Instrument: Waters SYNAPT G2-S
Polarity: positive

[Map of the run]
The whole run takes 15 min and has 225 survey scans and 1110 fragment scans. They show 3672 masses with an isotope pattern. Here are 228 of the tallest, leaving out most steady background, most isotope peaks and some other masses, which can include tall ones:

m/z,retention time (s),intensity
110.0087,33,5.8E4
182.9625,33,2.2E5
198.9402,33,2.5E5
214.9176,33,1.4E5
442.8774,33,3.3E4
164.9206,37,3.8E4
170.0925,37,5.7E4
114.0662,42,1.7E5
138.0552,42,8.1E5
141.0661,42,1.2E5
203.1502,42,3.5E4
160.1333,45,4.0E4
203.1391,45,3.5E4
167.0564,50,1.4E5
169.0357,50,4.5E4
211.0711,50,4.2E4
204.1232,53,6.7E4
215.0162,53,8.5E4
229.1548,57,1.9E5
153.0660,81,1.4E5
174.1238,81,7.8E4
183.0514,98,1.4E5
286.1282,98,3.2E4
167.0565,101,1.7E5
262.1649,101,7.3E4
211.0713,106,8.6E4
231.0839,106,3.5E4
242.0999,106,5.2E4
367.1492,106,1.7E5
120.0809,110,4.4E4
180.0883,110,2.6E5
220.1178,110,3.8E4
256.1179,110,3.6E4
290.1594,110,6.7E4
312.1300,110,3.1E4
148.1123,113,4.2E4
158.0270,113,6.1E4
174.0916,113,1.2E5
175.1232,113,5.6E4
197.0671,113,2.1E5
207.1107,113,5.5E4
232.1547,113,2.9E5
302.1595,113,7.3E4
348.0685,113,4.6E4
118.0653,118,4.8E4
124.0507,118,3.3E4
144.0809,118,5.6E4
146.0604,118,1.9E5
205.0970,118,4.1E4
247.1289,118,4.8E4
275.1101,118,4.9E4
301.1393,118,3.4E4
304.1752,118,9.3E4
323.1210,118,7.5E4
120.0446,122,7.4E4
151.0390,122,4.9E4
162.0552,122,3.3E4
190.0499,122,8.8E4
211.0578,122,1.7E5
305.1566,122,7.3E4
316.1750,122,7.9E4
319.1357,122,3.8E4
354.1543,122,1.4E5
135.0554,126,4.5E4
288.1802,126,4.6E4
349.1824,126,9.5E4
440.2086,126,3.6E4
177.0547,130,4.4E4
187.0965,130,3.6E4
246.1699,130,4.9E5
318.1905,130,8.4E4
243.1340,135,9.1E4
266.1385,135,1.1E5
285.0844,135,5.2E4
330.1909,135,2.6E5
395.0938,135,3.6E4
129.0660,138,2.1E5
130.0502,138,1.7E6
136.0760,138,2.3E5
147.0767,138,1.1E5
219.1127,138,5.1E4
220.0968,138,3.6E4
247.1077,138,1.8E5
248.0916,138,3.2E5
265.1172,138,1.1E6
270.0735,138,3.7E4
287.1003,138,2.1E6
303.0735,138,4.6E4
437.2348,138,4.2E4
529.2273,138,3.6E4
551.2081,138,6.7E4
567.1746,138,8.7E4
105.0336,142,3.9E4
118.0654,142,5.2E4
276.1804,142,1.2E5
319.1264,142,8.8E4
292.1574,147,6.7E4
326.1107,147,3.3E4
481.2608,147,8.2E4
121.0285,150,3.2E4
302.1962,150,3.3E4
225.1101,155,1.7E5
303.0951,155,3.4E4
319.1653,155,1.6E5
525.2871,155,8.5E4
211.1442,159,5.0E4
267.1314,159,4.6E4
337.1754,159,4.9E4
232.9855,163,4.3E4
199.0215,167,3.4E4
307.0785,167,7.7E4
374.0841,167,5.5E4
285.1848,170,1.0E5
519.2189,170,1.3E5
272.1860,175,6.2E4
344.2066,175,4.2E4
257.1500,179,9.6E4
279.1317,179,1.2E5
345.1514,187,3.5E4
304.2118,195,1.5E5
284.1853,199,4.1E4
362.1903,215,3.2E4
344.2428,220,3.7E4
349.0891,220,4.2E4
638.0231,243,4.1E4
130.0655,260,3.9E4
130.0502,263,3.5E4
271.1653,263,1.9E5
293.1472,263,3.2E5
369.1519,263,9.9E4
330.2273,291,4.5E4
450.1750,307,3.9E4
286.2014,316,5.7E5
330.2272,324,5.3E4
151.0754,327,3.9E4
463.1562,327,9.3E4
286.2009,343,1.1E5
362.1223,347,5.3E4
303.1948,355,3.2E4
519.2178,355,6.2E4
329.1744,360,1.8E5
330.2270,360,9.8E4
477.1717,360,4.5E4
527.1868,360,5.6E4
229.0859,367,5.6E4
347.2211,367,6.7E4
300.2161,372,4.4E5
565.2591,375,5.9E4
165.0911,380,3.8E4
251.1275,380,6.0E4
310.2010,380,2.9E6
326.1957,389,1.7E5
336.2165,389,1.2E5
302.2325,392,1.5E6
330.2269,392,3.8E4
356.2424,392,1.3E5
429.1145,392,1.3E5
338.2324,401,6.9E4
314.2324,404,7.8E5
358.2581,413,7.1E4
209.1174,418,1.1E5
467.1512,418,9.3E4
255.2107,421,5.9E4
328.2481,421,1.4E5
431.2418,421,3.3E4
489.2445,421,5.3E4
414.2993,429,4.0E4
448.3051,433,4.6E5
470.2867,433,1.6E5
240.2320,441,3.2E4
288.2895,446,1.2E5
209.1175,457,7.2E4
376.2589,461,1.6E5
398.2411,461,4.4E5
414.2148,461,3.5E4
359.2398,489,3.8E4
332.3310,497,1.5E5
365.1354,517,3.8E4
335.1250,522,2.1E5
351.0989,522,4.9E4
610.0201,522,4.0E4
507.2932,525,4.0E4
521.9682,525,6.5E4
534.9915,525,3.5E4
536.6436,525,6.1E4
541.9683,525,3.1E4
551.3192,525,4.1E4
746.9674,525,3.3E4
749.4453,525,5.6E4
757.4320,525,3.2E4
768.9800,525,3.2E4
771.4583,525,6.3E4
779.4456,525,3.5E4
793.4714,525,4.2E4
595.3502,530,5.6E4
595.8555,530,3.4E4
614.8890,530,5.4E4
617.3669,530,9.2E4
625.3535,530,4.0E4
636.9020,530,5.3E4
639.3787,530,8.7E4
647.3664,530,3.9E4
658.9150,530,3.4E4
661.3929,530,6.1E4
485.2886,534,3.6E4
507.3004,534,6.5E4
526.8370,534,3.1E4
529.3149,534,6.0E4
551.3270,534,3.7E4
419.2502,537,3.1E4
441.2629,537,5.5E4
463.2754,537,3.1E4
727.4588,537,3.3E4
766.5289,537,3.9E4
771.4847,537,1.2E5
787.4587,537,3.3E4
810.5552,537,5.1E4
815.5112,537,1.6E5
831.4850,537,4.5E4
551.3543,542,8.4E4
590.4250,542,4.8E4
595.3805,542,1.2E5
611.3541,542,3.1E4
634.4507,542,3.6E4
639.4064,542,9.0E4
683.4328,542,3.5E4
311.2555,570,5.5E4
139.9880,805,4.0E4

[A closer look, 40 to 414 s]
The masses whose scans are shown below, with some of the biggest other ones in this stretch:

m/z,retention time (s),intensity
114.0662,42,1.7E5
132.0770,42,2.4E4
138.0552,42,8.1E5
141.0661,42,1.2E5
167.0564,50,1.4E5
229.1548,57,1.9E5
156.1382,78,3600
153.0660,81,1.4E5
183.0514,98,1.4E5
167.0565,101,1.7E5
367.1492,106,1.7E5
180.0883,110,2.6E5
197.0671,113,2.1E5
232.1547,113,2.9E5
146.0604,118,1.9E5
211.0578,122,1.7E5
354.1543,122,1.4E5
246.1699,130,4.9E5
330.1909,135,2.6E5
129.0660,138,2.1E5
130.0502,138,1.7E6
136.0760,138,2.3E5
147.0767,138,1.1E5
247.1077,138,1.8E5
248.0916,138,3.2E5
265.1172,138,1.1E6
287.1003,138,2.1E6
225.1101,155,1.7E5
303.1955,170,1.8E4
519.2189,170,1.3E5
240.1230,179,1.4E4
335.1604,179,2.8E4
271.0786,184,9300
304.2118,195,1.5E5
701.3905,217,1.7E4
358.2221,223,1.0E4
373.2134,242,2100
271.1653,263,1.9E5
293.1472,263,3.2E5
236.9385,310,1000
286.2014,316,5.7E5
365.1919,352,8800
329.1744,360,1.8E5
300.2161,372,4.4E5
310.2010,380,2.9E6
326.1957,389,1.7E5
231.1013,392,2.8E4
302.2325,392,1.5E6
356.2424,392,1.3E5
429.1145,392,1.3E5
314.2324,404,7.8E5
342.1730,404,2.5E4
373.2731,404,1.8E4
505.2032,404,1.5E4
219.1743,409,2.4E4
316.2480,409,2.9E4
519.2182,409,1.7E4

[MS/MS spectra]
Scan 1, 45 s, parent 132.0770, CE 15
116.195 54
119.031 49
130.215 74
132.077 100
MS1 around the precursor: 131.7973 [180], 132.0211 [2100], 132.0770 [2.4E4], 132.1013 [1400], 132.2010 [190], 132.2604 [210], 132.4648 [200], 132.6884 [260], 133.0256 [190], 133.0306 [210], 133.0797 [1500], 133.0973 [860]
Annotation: Ion formula C4H10N3O2+; adduct and structure open. A better scan would help confirm this. Some main peaks are unassigned, so the spectrum may be mixed.

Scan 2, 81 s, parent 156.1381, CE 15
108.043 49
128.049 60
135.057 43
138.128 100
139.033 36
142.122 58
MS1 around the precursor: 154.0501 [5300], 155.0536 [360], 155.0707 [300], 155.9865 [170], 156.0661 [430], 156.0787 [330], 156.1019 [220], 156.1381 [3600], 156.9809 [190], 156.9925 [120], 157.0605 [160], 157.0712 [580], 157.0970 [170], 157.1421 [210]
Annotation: Tentative composition C9H18NO+.

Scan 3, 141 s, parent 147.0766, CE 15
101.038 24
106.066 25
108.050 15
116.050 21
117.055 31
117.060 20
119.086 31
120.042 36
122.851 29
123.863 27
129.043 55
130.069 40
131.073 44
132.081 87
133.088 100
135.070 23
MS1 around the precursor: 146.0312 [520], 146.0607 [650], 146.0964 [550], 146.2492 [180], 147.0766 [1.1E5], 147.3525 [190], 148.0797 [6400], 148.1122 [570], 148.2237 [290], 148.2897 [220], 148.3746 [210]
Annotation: Tentative composition C5H11N2O3+. Another ion of the same compound would help confirm this. Some main peaks are unassigned, so the spectrum may be mixed.

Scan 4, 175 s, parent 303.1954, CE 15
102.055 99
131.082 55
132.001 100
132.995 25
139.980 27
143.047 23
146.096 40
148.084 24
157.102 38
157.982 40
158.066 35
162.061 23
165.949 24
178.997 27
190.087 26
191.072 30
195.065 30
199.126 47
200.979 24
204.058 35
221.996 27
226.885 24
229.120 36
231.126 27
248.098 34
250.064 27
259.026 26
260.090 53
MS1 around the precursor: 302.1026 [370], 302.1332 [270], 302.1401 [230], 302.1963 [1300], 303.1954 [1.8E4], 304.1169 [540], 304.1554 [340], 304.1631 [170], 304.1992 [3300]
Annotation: Tentative composition C19H27O3+. Another ion of the same compound would help confirm this. Some main peaks are unassigned, so the spectrum may be mixed.

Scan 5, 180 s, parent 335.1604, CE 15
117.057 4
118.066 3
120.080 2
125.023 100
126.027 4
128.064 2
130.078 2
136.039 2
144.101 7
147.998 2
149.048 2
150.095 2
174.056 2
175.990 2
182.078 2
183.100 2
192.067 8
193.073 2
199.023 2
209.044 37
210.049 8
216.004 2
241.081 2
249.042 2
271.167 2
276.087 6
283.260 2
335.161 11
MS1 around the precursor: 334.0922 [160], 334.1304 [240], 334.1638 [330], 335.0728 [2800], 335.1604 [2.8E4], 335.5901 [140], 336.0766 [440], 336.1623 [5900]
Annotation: Tentative composition C17H23N2O5+. (p = 0.61).
Structure candidates for C17H22N2O5 [M+H]+, most likely first: C[N+](C)(C)CC(CC(=O)[O-])OC(=O)c1ccc(Cn2cccc2)o1 (in silico) 0.16; not listed 0.84
Fragment ions: 125.023 C6H5O3+; 192.067 C10H10NO3+ (loss of C7H13NO2); 209.044 C10H9O5+ (loss of C7H14N2); 276.087 C14H14NO5+ (loss of C3H9N); 335.161 C17H23N2O5+ precursor

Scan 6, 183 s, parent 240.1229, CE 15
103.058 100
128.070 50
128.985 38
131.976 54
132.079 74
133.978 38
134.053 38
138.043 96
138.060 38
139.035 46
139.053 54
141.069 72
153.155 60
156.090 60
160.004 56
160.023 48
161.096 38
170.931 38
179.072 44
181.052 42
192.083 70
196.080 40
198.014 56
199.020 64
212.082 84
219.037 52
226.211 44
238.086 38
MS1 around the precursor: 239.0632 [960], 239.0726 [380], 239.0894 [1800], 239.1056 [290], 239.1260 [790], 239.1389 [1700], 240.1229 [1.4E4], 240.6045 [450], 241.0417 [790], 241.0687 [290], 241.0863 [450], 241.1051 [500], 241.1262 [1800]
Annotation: Tentative composition C12H18NO4+. Another ion of the same compound would help confirm this. Some main peaks are unassigned, so the spectrum may be mixed.

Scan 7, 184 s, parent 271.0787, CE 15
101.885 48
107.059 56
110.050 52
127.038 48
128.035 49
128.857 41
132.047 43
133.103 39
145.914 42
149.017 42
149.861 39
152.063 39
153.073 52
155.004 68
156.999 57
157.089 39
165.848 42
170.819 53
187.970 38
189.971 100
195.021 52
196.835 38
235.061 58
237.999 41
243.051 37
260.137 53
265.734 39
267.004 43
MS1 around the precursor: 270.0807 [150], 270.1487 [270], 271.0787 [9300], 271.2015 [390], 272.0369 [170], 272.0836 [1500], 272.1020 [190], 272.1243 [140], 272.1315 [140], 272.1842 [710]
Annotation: Tentative composition C15H12NO4+. The selected precursor is its M+1 isotope peak.

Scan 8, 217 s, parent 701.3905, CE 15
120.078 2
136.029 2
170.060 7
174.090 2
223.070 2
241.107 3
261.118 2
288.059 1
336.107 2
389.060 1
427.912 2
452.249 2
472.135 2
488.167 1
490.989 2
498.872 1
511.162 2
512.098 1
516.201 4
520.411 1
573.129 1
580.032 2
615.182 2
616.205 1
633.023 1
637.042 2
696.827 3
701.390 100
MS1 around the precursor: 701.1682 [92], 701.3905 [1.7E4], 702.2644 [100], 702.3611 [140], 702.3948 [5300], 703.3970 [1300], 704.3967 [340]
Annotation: Formula candidates: C38H52F3N4O5+ 0.19.

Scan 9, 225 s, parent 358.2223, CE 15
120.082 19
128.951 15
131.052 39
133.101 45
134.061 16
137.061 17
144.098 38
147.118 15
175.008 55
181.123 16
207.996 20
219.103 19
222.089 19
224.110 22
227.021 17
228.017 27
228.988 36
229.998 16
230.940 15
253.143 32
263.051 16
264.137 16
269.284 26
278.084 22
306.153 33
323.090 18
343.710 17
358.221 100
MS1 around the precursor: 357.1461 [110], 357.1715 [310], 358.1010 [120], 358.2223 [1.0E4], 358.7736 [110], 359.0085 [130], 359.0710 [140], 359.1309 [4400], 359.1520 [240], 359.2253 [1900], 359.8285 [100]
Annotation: Low-mass fragments fit 147.118 C11H15+, 133.101 C10H13+.

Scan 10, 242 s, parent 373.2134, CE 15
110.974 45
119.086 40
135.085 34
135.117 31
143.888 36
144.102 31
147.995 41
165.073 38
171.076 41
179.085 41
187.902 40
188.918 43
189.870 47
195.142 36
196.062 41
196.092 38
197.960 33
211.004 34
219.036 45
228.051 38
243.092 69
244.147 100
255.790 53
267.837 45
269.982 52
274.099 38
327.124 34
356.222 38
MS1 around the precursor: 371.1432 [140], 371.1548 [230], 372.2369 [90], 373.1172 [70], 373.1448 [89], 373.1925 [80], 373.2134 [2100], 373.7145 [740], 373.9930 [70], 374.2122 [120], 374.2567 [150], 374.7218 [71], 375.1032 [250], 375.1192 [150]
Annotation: Low-mass fragments fit 135.117 C10H15+, 119.086 C9H11+. The spectrum may be mixed.

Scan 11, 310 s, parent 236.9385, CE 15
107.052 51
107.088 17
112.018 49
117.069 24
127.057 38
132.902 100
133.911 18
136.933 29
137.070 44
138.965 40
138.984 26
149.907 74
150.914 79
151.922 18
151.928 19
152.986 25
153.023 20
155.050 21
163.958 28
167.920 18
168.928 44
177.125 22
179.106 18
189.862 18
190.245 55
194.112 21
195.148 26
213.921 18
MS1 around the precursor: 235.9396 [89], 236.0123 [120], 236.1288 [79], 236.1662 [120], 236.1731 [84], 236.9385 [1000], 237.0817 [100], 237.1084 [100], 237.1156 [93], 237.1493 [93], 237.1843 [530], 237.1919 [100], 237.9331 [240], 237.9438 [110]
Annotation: Likely inorganic or metal-containing ion. A better scan would help confirm this. (p = 0.78) The spectrum may be mixed.

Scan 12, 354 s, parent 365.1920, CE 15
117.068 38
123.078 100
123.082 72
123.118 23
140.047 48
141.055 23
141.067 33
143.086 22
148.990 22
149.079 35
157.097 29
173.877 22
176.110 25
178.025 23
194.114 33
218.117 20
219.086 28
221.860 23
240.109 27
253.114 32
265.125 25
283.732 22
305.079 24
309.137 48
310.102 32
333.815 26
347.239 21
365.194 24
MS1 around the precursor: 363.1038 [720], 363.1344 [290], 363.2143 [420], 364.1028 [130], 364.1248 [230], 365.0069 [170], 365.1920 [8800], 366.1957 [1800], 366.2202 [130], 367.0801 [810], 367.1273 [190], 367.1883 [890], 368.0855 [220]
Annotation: Low-mass fragments fit 143.086 C11H11+, 123.118 C9H15+, 123.082 C8H11O+.

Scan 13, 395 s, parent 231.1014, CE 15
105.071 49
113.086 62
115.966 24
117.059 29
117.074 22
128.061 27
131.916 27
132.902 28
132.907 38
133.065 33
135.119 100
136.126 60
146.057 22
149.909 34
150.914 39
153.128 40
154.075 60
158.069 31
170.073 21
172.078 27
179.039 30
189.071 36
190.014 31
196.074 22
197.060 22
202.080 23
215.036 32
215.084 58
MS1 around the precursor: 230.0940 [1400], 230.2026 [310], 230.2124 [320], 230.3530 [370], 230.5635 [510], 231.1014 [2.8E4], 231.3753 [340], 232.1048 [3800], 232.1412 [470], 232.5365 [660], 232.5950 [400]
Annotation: Tentative composition C14H15O3+. Some main peaks are unassigned, so the spectrum may be mixed.

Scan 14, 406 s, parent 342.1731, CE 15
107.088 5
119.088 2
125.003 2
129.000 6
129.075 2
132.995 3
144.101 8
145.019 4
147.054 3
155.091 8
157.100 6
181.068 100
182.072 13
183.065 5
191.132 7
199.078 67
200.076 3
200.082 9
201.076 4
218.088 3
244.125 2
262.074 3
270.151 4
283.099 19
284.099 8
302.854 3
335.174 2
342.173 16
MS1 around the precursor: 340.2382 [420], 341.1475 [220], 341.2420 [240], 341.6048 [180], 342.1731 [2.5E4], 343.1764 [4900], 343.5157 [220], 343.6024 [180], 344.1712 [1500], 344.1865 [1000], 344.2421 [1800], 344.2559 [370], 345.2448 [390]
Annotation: Tentative composition C17H28NO4S+. (p = 0.89).
Fragment ions: 129.000 C5H5O2S+; 144.101 C7H14NO2+ (loss of C10H14O2S); 157.100 C12H13+; 181.068 C10H13OS+ (loss of C7H15NO3); 183.065 C9H11O4+ (loss of C8H17NS); 199.078 C10H15O2S+ (loss of C7H13NO2); 283.099 C14H19O4S+ (loss of C3H9N); 342.173 C17H28NO4S+ precursor

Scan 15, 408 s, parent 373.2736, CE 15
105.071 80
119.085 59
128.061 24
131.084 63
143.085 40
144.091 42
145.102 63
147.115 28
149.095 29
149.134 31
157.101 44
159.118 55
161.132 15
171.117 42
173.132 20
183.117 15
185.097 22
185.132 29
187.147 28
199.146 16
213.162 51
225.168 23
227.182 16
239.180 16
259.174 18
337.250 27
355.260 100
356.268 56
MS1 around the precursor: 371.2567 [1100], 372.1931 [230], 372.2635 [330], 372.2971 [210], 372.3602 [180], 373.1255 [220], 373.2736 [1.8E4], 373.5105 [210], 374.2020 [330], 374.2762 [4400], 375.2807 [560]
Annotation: Ion formula C24H37O3+; adduct and structure open. (p = 1.00). Likely class: Steroids and steroid derivatives.
Fragment ions: 105.071 C8H9+; 119.085 C9H11+; 143.085 C11H11+; 145.102 C11H13+; 149.095 C10H13O+; 157.101 C12H13+; 159.118 C12H15+; 161.132 C12H17+; 171.117 C13H15+; 173.132 C13H17+; 183.117 C14H15+ (loss of C10H22O3); 185.097 C13H13O+ (loss of C11H24O2); 185.132 C14H17+ (loss of C10H20O3); 187.147 C14H19+ (loss of C10H18O3); 213.162 C16H21+ (loss of C8H16O3); 239.180 C18H23+ (loss of C6H14O3); 337.250 C24H33O+ (loss of 2 H2O)

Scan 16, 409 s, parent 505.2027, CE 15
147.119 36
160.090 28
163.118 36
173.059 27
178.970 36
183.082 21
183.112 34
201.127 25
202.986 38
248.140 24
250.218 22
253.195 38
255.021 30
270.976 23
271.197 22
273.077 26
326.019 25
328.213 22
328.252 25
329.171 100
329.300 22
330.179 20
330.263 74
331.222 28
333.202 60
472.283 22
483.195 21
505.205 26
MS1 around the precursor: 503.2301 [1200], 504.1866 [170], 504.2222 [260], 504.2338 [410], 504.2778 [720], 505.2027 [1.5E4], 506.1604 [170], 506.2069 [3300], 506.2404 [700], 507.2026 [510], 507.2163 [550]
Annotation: Ion formula C24H34NaO10+; adduct and structure open. A better scan would help confirm this. Some main peaks are unassigned, so the spectrum may be mixed.

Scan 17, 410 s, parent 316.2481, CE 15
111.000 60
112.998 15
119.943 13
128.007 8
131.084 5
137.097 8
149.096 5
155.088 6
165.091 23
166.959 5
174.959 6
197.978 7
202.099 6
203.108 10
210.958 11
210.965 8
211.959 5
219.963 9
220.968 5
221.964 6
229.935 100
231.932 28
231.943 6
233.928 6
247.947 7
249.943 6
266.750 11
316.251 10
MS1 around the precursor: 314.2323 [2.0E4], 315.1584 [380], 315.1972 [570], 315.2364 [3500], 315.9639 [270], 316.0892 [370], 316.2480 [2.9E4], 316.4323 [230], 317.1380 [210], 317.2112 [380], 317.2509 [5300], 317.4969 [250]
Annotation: Tentative composition C17H34NO4+. Some main peaks are unassigned, so the spectrum may be mixed.

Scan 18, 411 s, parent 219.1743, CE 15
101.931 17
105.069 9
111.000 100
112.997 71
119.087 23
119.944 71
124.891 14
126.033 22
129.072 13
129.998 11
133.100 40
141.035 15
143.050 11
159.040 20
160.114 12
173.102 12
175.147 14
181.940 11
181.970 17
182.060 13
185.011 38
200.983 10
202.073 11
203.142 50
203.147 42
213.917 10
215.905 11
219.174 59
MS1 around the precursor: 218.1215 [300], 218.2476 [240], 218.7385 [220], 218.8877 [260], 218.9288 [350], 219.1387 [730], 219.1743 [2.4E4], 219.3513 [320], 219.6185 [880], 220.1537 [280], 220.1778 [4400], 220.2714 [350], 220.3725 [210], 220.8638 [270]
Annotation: Tentative composition C15H23O+. Some main peaks are unassigned, so the spectrum may be mixed.

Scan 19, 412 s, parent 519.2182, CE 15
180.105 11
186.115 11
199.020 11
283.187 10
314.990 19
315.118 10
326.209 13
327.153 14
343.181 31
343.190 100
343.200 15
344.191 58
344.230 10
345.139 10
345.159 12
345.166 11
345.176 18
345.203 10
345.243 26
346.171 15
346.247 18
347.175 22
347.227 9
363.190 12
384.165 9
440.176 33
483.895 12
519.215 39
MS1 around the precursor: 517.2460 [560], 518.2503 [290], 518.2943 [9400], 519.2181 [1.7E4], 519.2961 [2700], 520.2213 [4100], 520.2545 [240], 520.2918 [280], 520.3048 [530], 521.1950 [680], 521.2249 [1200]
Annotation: Ion formula C25H36NaO10+; adduct and structure open. A better scan would help confirm this.

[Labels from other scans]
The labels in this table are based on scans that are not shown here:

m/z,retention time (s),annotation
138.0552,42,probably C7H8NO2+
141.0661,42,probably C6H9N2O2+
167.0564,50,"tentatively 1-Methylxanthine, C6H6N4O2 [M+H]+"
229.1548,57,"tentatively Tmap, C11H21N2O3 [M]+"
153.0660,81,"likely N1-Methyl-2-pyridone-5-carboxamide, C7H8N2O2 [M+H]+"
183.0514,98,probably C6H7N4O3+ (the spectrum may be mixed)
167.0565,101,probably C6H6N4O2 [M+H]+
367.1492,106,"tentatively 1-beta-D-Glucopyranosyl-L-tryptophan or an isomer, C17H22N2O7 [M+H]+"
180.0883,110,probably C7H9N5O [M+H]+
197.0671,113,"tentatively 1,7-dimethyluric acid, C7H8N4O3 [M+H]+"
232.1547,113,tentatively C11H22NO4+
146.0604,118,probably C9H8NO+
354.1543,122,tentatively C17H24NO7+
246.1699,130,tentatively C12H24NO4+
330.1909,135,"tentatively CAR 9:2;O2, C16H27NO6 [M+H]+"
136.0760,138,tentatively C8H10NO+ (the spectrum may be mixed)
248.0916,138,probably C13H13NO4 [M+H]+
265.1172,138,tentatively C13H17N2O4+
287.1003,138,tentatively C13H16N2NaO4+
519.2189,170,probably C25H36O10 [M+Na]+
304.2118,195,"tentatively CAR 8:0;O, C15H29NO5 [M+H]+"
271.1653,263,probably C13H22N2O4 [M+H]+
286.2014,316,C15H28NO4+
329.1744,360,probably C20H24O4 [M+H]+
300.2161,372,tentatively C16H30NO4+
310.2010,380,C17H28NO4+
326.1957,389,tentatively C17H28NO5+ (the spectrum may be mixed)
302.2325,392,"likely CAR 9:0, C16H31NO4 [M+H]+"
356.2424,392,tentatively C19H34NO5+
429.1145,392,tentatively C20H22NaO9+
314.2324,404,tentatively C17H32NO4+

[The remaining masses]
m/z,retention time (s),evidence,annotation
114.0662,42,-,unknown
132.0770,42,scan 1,probably C4H10N3O2+ (the spectrum may be mixed)
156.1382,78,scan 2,tentatively C9H18NO+
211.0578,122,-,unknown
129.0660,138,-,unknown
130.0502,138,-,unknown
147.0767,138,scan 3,tentatively C5H11N2O3+ (the spectrum may be mixed)
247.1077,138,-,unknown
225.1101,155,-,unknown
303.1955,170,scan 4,tentatively C19H27O3+ (the spectrum may be mixed)
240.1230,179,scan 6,tentatively C12H18NO4+ (the spectrum may be mixed)
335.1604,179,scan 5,tentatively C17H23N2O5+
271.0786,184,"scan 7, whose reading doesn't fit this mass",unknown
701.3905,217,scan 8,unknown
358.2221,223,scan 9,unknown
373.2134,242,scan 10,unknown
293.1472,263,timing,probably [M+Na]+ of the molecule that gives 271.1653 (C13H22N2O4)
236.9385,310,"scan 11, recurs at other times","probably an inorganic or metal-containing ion (perhaps background, or a peak's tail)"
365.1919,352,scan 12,unknown
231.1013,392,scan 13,tentatively C14H15O3+ (the spectrum may be mixed)
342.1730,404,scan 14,tentatively C17H28NO4S+
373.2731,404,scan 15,C24H37O3+
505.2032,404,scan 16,probably C24H34NaO10+ (the spectrum may be mixed)
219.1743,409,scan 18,tentatively C15H23O+ (the spectrum may be mixed)
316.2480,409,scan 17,tentatively C17H34NO4+ (the spectrum may be mixed)
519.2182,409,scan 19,probably C25H36NaO10+

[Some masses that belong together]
- At 263 s, 2 masses probably come from one molecule, C13H22N2O4: 271.1653 [M+H]+ and 293.1472 [M+Na]+.